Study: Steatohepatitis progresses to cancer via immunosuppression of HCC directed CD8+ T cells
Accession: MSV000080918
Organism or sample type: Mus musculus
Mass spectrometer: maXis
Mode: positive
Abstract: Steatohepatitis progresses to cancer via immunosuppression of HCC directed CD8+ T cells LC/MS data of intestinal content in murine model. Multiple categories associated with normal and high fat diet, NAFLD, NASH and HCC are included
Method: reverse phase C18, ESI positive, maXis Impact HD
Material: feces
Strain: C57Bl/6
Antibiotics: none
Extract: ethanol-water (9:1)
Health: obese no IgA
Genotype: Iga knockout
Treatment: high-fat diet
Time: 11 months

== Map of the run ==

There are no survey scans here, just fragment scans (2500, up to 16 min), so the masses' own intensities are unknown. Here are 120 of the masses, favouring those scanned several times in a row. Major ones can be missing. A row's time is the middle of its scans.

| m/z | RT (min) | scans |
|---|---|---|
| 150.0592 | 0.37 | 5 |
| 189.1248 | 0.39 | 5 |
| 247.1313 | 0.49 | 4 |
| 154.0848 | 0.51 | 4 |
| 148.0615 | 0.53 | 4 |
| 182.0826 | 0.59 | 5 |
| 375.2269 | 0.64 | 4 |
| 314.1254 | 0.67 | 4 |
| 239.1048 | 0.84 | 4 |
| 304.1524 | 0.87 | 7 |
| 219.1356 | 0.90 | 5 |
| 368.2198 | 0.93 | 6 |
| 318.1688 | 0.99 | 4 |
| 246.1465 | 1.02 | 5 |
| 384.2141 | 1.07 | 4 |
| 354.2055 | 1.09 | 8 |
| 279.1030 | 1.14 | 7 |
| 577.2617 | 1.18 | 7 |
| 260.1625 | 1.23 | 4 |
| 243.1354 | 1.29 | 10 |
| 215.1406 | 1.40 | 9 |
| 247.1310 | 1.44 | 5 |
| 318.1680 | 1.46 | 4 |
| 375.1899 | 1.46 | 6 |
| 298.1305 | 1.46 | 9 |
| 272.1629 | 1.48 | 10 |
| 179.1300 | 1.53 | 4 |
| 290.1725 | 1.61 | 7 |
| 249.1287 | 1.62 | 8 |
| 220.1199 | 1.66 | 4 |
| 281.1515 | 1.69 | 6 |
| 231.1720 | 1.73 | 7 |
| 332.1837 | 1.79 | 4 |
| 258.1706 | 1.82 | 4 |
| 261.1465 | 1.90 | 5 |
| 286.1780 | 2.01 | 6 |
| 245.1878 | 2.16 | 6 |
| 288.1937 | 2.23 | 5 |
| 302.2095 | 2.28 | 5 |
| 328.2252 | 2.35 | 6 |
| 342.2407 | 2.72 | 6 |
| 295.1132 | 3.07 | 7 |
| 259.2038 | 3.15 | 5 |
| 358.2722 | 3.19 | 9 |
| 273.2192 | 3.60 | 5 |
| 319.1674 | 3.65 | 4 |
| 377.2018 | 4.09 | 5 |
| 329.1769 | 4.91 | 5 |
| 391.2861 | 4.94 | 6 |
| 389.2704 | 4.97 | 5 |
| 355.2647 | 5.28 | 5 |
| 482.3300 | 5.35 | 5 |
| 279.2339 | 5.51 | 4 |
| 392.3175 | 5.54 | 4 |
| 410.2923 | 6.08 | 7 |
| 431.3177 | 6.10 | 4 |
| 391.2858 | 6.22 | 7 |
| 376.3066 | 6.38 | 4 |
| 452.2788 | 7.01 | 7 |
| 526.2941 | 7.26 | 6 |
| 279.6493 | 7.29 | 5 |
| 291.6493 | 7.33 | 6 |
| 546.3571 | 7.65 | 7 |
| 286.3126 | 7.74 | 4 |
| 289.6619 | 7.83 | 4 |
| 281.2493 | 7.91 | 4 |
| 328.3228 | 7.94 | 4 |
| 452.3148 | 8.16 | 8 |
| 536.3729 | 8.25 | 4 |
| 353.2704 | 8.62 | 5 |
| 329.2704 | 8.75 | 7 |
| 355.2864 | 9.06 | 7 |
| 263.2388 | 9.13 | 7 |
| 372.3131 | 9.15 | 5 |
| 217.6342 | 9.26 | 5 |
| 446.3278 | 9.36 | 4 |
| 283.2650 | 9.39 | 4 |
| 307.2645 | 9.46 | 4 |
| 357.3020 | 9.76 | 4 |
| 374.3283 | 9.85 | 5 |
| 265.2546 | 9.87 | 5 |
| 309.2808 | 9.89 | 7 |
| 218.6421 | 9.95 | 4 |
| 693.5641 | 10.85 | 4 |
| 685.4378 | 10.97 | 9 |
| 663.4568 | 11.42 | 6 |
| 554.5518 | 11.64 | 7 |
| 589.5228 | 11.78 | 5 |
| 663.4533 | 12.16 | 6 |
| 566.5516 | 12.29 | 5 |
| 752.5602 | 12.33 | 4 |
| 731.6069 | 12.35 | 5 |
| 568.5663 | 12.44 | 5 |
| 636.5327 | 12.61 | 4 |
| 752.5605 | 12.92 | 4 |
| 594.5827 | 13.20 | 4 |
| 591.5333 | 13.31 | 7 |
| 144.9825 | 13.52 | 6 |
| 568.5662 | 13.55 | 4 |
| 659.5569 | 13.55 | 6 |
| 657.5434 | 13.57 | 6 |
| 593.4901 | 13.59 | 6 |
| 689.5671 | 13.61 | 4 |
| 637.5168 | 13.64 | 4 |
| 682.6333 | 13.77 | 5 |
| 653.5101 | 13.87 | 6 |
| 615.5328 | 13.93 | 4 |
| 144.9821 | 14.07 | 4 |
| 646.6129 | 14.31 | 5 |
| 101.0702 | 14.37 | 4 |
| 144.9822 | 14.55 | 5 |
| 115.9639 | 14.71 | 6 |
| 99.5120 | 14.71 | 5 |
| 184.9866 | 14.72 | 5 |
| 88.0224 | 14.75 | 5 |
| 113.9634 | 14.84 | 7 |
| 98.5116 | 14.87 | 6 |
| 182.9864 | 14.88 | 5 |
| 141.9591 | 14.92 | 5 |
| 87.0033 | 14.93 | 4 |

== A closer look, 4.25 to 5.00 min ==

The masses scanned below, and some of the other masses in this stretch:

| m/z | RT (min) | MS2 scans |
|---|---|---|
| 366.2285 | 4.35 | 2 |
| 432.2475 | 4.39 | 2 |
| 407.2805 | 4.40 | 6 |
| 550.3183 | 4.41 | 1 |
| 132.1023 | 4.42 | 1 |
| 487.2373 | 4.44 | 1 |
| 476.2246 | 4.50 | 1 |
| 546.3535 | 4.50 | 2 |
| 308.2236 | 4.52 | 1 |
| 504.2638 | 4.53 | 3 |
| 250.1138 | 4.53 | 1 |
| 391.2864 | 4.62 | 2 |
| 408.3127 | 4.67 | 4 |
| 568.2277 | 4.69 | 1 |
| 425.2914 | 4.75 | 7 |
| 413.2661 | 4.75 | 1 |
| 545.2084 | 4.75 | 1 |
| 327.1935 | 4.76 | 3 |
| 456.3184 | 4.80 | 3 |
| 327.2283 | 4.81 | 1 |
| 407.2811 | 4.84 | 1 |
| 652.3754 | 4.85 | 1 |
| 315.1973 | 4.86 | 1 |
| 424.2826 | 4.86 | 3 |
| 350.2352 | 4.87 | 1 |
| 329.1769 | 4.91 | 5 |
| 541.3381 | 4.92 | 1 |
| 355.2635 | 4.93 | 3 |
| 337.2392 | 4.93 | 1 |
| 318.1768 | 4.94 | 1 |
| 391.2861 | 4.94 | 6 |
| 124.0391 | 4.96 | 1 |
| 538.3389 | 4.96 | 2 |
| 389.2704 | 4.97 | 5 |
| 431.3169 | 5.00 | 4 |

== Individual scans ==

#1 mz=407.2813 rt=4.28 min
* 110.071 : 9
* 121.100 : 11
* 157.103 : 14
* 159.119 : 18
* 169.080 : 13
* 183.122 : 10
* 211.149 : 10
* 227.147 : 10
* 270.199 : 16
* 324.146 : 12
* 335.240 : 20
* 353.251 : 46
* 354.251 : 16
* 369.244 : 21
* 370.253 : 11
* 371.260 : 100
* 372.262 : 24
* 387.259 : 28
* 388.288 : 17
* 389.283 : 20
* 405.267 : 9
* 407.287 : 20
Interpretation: The ion is C24H39O5+. (p = 0.98). Class: Steroids and steroid derivatives.
Annotated peaks:
- 371.260 = C24H35O3+ (loss of 2 H2O)
- 353.251 = C24H33O2+ (loss of 3 H2O)
- 335.240 = C24H31O+
- 211.149 = C16H19+
- 121.100 = C9H13+
Chance of each structure for C24H38O5 [M+H]+:
- 7-Ketodeoxycholic acid, CC(CCC(=O)O)C1CCC2C3C(=O)CC4CC(O)CCC4(C)C3CC(O)C12C (0.05)
- CC(CCC(=O)O)C1CCC2C3C(CCC12C)C1(C)CCC(O)CC1(O)C3C=O (0.04)
- 3alpha,9alpha-Dihydroxy-11-oxo-5beta-cholan-24-oic Acid, CC(CCC(=O)O)C1CCC2C3CCC4CC(O)CCC4(C)C3(O)C(=O)CC12C (0.04)
- something else (0.87)

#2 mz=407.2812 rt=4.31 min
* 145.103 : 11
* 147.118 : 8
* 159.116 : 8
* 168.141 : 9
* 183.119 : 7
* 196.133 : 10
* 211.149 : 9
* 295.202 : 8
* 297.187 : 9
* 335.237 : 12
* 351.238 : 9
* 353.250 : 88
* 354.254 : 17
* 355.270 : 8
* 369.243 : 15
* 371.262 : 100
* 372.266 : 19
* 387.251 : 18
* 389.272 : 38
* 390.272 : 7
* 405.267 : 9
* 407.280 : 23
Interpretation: The ion is C24H39O5+.

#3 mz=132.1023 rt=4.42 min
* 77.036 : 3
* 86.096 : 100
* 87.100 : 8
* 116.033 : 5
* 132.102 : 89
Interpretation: C6H14NO2+; most likely C6H13NO2 as [M+H]+. No structure assigned. (p = 0.99). Class: Carboxylic acids and derivatives.
Annotated peaks:
- 132.102 = precursor
- 86.096 = C5H12N+ (loss of CH2O2)
Chance of each structure for C6H13NO2 [M+H]+:
- 2-(propylamino)propanoic acid, CCCNC(C)C(=O)O (0.07)
- Leucine, CC(C)CC(N)C(=O)O (0.07)
- something else (0.86)

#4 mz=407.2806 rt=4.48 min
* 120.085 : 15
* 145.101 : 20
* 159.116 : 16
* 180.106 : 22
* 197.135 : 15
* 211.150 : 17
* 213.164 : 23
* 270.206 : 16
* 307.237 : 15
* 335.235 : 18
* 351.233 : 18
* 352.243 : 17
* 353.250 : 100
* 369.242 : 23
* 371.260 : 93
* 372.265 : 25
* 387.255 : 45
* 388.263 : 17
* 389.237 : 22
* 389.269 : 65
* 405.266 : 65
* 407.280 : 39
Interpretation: The ion is C24H39O5+. (p = 0.98). Class: Steroids and steroid derivatives.
Annotated peaks:
- 407.280 = precursor
- 389.269 = C24H37O4+ (loss of H2O)
- 371.260 = C24H35O3+ (loss of 2 H2O)
- 353.250 = C24H33O2+ (loss of 3 H2O)
- 335.235 = C24H31O+
- 213.164 = C16H21+
- 211.150 = C16H19+
- 159.116 = C12H15+
- 145.101 = C11H13+

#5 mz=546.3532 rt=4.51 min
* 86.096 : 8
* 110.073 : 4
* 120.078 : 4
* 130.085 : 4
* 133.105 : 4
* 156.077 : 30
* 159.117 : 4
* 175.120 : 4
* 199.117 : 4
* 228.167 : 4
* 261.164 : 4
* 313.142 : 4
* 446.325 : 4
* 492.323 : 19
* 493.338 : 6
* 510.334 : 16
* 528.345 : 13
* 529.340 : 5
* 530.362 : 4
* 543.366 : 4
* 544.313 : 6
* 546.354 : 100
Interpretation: [M+H]+ of C30H47N3O6; a weak lead is His-CA, CC(CCC(=O)NC(Cc1cnc[nH]1)C(=O)O)C1CCC2C3C(O)CC4CC(O)CCC4(C)C3CC(O)C12C or something close to it. (p = 0.56).
Annotated peaks:
- 546.354 = precursor
- 528.345 = C30H46N3O5+ (loss of H2O)
- 510.334 = C30H44N3O4+ (loss of 2 H2O)
- 492.323 = C30H42N3O3+ (loss of 3 H2O)
- 313.142 = C19H21O4+
- 261.164 = C20H21+
- 159.117 = C12H15+
- 156.077 = C6H10N3O2+
- 130.085 = C6H12NO2+
- 120.078 = C3H10N3O2+
- 86.096 = C5H12N+
Chance of each structure for C30H47N3O6 [M+H]+:
- His-CA, CC(CCC(=O)NC(Cc1cnc[nH]1)C(=O)O)C1CCC2C3C(O)CC4CC(O)CCC4(C)C3CC(O)C12C (0.08)
- CC(CCC(=O)c1ncc(CC(N)C(=O)O)[nH]1)C1CCC2C3C(O)CC4CC(O)CCC4(C)C3CC(O)C12C (0.03)
- something else (0.89)

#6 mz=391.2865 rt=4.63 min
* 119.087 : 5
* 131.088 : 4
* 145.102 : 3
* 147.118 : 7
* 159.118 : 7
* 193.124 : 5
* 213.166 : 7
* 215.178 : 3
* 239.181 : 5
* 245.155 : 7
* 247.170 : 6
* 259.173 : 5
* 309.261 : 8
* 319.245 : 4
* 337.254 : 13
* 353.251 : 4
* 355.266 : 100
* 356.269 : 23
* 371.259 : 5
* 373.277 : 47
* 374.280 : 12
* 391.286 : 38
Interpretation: The ion is C24H39O4+. (p = 1.00). Class: Steroids and steroid derivatives.
Annotated peaks:
- 391.286 = precursor
- 373.277 = C24H37O3+ (loss of H2O)
- 355.266 = C24H35O2+ (loss of 2 H2O)
- 337.254 = C24H33O+ (loss of 3 H2O)
- 247.170 = C16H23O2+
- 245.155 = C16H21O2+
- 193.124 = C12H17O2+
- 159.118 = C12H15+

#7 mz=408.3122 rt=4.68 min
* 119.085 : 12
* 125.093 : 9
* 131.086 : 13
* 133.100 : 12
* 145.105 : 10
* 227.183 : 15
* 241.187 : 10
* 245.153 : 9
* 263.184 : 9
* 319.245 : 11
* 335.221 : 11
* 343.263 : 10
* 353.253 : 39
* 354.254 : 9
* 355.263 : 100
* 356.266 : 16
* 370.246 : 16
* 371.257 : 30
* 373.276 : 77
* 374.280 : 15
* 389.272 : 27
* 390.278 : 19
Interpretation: The ion is C24H42NO4+. (p = 0.99). Class: Steroids and steroid derivatives.
Annotated peaks:
- 373.276 = C24H37O3+ (loss of H2O + NH3)
- 355.263 = C24H35O2+ (loss of 2 H2O + NH3)
- 343.263 = C23H35O2+
- 335.221 = C20H31O4+ (loss of C4H11N)
- 319.245 = C24H31+
- 133.100 = C10H13+
- 131.086 = C10H11+
- 119.085 = C9H11+

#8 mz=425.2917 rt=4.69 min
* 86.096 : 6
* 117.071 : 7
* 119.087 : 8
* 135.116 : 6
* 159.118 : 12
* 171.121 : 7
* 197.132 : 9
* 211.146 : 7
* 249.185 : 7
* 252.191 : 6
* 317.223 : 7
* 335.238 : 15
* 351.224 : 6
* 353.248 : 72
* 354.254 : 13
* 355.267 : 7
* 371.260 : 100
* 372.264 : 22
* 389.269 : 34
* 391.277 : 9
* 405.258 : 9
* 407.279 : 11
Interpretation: C24H41O6+; most likely C24H40O6 as [M+H]+. No structure assigned. (p = 0.93). Class: Steroids and steroid derivatives.
Annotated peaks:
- 407.279 = C24H39O5+ (loss of H2O)
- 389.269 = C24H37O4+ (loss of 2 H2O)
- 371.260 = C24H35O3+ (loss of 3 H2O)
- 353.248 = C24H33O2+
- 335.238 = C24H31O+
- 249.185 = C16H25O2+
- 197.132 = C15H17+
- 159.118 = C12H15+
- 135.116 = C10H15+
- 119.087 = C9H11+
- 117.071 = C9H9+

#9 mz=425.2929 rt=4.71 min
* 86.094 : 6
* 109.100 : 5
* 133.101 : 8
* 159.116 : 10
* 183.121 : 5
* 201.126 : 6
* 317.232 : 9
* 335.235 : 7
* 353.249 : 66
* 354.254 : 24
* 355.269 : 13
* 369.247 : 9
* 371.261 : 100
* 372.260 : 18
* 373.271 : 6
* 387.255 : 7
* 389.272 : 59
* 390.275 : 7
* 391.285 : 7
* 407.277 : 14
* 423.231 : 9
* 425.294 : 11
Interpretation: C24H41O6+; most likely C24H40O6 as [M+H]+. No structure assigned. (p = 0.94). Class: Steroids and steroid derivatives.
Annotated peaks:
- 425.294 = precursor
- 407.277 = C24H39O5+ (loss of H2O)
- 389.272 = C24H37O4+ (loss of 2 H2O)
- 371.261 = C24H35O3+ (loss of 3 H2O)
- 353.249 = C24H33O2+
- 335.235 = C24H31O+
- 317.232 = C17H33O5+
- 201.126 = C14H17O+
- 159.116 = C12H15+
- 133.101 = C10H13+
- 109.100 = C8H13+

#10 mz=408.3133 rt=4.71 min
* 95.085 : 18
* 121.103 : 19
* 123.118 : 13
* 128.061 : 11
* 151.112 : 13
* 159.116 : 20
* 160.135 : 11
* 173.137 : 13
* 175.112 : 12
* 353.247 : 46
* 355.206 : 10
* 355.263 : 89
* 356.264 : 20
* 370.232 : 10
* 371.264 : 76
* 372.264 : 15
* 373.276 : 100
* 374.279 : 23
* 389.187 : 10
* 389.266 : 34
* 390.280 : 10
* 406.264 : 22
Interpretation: The ion is C24H42NO4+.

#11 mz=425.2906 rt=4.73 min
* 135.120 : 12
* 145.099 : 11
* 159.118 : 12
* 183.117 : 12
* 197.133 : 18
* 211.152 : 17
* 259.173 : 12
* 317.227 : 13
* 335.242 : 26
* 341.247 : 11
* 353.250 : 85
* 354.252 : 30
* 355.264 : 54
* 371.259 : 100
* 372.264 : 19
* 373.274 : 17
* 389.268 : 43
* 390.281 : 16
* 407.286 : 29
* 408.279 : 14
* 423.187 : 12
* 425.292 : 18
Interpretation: The ion is C24H41O6+. (p = 0.96). Class: Steroids and steroid derivatives.
Annotated peaks:
- 425.292 = precursor
- 389.268 = C24H37O4+ (loss of 2 H2O)
- 371.259 = C24H35O3+ (loss of 3 H2O)
- 353.250 = C24H33O2+
- 341.247 = C23H33O2+
- 335.242 = C17H35O6+ (loss of C7H6)
- 197.133 = C15H17+
- 183.117 = C14H15+
- 159.118 = C12H15+

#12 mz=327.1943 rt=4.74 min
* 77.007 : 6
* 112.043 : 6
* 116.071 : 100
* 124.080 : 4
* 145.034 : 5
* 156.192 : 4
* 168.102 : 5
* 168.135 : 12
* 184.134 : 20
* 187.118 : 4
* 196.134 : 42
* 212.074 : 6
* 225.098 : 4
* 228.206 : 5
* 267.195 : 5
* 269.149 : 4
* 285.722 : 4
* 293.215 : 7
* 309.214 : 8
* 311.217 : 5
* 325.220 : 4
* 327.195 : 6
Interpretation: Tentative composition C16H27N2O5+. A better scan would help confirm this. (p = 0.67).
Annotated peaks:
- 269.149 = C13H21N2O4+ (loss of C3H6O)
- 196.134 = C11H18NO2+
- 184.134 = C10H18NO2+
- 168.102 = C9H14NO2+
- 116.071 = C5H10NO2+

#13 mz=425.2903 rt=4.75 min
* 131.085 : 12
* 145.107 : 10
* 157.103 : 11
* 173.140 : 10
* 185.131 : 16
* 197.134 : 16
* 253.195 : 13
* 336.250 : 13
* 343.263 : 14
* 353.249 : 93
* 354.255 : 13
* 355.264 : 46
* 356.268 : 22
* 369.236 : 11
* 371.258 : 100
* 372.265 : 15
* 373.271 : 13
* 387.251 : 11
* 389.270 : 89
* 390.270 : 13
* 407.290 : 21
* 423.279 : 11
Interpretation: C24H41O6+; most likely C24H40O6 as [M+H]+. No structure assigned. (p = 0.92). Class: Steroids and steroid derivatives.
Annotated peaks:
- 389.270 = C24H37O4+ (loss of 2 H2O)
- 371.258 = C24H35O3+ (loss of 3 H2O)
- 353.249 = C24H33O2+
- 343.263 = C23H35O2+
- 197.134 = C15H17+
- 185.131 = C14H17+
- 131.085 = C10H11+
Chance of each structure for C24H40O6 [M+H]+:
- CC(CCC(=O)O)C1CCC2C3C(O)C(O)C4CC(O)CCC4(C)C3CC(O)C12C (0.06)
- CC(CCC(=O)O)C1CCC2C3C(O)C(O)C4CC(O)C(O)CC4(C)C3CCC12C (0.04)
- 2b-Hydroxycholate, CC(CCC(=O)O)C1CCC2C3C(O)CC4CC(O)C(O)CC4(C)C3CC(O)C12C (0.04)
- something else (0.86)

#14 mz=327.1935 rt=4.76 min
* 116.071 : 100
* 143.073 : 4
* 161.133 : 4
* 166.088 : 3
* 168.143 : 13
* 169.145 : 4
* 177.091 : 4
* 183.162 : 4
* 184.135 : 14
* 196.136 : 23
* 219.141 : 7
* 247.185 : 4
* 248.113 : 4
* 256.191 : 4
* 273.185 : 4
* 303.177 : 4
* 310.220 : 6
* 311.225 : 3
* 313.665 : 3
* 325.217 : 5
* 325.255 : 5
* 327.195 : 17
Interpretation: C16H27N2O5+; most likely C16H26N2O5 as [M+H]+. No structure assigned. A better scan would help confirm this. (p = 0.73).
Annotated peaks:
- 116.071 = C5H10NO2+

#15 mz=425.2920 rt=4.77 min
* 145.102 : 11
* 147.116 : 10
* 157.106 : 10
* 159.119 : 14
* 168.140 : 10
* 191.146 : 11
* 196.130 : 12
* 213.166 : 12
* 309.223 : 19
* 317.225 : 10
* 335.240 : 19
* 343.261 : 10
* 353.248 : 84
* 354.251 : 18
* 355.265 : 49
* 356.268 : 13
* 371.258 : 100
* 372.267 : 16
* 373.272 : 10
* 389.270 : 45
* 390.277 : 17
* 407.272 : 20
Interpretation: C24H41O6+; most likely C24H40O6 as [M+H]+. No structure assigned. (p = 0.92). Class: Steroids and steroid derivatives.
Annotated peaks:
- 389.270 = C24H37O4+ (loss of 2 H2O)
- 371.258 = C24H35O3+ (loss of 3 H2O)
- 353.248 = C24H33O2+
- 343.261 = C23H35O2+
- 309.223 = C22H29O+
- 147.116 = C11H15+
- 145.102 = C11H13+

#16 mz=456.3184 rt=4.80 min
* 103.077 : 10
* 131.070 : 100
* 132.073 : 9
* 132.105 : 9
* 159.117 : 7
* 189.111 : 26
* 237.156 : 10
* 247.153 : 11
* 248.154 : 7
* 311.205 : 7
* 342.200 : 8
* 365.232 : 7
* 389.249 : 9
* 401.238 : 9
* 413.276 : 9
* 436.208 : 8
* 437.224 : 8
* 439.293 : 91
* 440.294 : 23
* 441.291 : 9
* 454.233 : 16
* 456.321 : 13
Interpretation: Tentative composition C21H46NO9+. This spectrum alone may not be enough to confirm it. (p = 0.58).
Annotated peaks:
- 456.321 = precursor
- 439.293 = C21H43O9+ (loss of NH3)
- 413.276 = C19H41O9+ (loss of C2H5N)
- 311.205 = C14H31O7+
- 247.153 = C12H23O5+
- 189.111 = C9H17O4+
- 159.117 = C12H15+
- 131.070 = C6H11O3+
Chance of each structure for C21H42O9 [M+NH4]+:
- CC(O)COC(C)COC(C)COC(C)COC(C)COC(C)COC(C)C(=O)O (in silico) (0.10)
- something else (0.90)

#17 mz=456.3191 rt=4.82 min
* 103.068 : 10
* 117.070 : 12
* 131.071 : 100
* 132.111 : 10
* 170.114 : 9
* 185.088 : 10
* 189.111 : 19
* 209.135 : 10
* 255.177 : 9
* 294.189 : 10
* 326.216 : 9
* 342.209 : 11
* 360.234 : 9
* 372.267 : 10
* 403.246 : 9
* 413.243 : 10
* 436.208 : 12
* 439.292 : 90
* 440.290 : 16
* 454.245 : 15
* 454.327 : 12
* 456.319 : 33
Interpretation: Mass differences fit NH3 to 439.292. Low-mass fragments fit 117.070 C9H9+. No confident formula. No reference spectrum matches.

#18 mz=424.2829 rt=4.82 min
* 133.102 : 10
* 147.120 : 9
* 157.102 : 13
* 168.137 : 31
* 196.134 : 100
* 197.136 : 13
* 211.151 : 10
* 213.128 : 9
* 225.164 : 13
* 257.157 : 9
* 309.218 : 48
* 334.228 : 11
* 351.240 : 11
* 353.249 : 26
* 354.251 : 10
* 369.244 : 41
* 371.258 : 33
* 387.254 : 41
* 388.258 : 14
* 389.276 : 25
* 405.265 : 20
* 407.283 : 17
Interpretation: C22H38N3O5+; most likely C22H37N3O5 as [M+H]+. No structure assigned. A better scan would help confirm this. (p = 0.90).
Annotated peaks:
- 334.228 = C22H28N3+
- 309.218 = C17H29N2O3+
- 225.164 = C17H21+
- 213.128 = C15H17O+
- 196.134 = C11H18NO2+
- 168.137 = C10H18NO+
- 157.102 = C12H13+
- 133.102 = C10H13+

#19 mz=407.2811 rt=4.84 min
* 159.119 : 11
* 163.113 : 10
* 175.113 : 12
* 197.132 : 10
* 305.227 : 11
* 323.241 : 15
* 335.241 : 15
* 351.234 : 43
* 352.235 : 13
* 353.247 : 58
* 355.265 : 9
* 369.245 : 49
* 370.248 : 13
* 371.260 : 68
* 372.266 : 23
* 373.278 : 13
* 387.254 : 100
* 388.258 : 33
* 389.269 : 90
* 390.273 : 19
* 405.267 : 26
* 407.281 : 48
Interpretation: The ion is C24H39O5+.

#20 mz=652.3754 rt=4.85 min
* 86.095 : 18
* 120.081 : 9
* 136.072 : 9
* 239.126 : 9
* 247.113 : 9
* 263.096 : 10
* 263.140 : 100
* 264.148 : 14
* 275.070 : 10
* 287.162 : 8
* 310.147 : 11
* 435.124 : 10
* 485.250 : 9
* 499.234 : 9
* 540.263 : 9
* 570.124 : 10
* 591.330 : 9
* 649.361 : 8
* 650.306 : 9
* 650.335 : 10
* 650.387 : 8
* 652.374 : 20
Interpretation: Low-mass fragments fit 120.081 C8H10N+, 86.095 C5H12N+. No confident formula. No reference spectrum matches.

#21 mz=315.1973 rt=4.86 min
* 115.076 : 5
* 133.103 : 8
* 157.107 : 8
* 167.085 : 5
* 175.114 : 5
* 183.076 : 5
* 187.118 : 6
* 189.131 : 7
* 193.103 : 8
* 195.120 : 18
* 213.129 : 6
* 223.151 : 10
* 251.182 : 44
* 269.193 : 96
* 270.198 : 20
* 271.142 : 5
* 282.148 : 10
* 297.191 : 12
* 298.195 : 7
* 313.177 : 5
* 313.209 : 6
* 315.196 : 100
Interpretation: C20H27O3+; most likely C20H26O3 as [M+H]+. No structure assigned.

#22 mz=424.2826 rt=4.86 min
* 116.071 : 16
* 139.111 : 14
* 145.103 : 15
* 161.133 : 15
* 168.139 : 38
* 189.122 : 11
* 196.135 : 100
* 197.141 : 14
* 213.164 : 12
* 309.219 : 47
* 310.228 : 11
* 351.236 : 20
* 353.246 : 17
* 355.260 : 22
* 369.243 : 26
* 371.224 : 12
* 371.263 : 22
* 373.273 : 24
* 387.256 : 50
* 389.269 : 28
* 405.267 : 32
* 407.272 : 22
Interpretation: C22H38N3O5+; most likely C22H37N3O5 as [M+H]+. No structure assigned. (p = 0.90).
Annotated peaks:
- 355.260 = C19H35N2O4+ (loss of C3H3NO)
- 310.228 = C20H28N3+
- 213.164 = C16H21+
- 196.135 = C11H18NO2+
- 189.122 = C8H17N2O3+
- 168.139 = C10H18NO+
- 161.133 = C12H17+
- 139.111 = C9H15O+
- 116.071 = C5H10NO2+

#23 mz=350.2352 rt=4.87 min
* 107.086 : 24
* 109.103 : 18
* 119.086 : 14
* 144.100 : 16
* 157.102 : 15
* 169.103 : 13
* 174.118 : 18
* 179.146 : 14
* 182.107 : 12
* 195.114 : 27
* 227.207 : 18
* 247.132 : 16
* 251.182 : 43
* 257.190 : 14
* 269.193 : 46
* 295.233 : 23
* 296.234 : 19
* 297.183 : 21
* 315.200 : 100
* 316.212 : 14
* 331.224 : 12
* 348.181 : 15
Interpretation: C20H32NO4+; most likely C20H28O4 as [M+NH4]+. No structure assigned.

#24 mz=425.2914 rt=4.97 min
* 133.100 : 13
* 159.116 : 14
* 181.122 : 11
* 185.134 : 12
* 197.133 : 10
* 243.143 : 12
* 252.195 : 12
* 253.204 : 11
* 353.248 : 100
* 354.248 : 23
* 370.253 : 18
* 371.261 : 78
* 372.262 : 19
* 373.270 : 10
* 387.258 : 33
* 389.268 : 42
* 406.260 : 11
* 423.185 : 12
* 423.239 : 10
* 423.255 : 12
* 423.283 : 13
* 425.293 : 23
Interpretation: The ion is C24H41O6+. (p = 0.92). Class: Steroids and steroid derivatives.
Annotated peaks:
- 425.293 = precursor
- 389.268 = C24H37O4+ (loss of 2 H2O)
- 371.261 = C24H35O3+ (loss of 3 H2O)
- 353.248 = C24H33O2+
- 197.133 = C15H17+
- 181.122 = C11H17O2+
- 159.116 = C12H15+
- 133.100 = C10H13+

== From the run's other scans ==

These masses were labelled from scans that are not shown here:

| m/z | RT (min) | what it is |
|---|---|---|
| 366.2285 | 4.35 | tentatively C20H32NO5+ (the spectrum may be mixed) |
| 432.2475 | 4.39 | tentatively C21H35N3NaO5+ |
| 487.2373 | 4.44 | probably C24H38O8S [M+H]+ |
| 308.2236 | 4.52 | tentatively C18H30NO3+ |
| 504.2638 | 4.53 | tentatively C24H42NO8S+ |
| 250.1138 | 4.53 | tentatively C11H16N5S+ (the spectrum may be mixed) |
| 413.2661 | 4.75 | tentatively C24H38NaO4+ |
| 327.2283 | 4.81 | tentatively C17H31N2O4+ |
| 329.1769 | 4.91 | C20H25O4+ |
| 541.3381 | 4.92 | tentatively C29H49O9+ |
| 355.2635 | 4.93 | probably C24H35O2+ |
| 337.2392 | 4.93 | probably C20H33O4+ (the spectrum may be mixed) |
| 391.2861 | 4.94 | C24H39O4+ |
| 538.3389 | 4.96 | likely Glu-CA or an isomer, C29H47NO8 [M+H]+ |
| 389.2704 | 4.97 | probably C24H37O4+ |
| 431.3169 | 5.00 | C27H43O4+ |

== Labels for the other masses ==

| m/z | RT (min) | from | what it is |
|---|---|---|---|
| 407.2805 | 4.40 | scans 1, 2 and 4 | C24H39O5+ |
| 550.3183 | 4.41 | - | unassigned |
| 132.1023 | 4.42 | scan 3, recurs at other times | probably C6H13NO2 [M+H]+ (perhaps background, or a peak's tail) |
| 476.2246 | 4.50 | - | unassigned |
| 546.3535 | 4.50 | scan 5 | tentatively His-CA or an isomer, C30H47N3O6 [M+H]+ |
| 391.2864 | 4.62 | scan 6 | C24H39O4+ |
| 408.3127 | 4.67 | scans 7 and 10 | C24H42NO4+ |
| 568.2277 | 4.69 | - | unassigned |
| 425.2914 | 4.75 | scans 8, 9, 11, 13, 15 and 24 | probably C24H40O6 [M+H]+ |
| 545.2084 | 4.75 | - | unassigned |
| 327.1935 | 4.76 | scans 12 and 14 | probably C16H26N2O5 [M+H]+ |
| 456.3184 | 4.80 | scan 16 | tentatively C21H46NO9+ |
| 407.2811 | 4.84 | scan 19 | probably C24H39O5+ |
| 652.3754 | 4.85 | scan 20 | unassigned |
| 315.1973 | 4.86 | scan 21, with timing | probably [M+H-H2O]+ of the molecule that gives 350.2352 (C20H28O4) |
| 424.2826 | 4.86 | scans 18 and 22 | probably C22H37N3O5 [M+H]+ |
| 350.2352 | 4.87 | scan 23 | probably C20H28O4 [M+NH4]+ |
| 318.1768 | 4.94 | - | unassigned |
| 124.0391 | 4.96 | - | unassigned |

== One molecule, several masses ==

- At 4.87 min, 2 masses probably come from one molecule, C20H28O4: 350.2352 [M+NH4]+ and 315.1973 [M+H-H2O]+.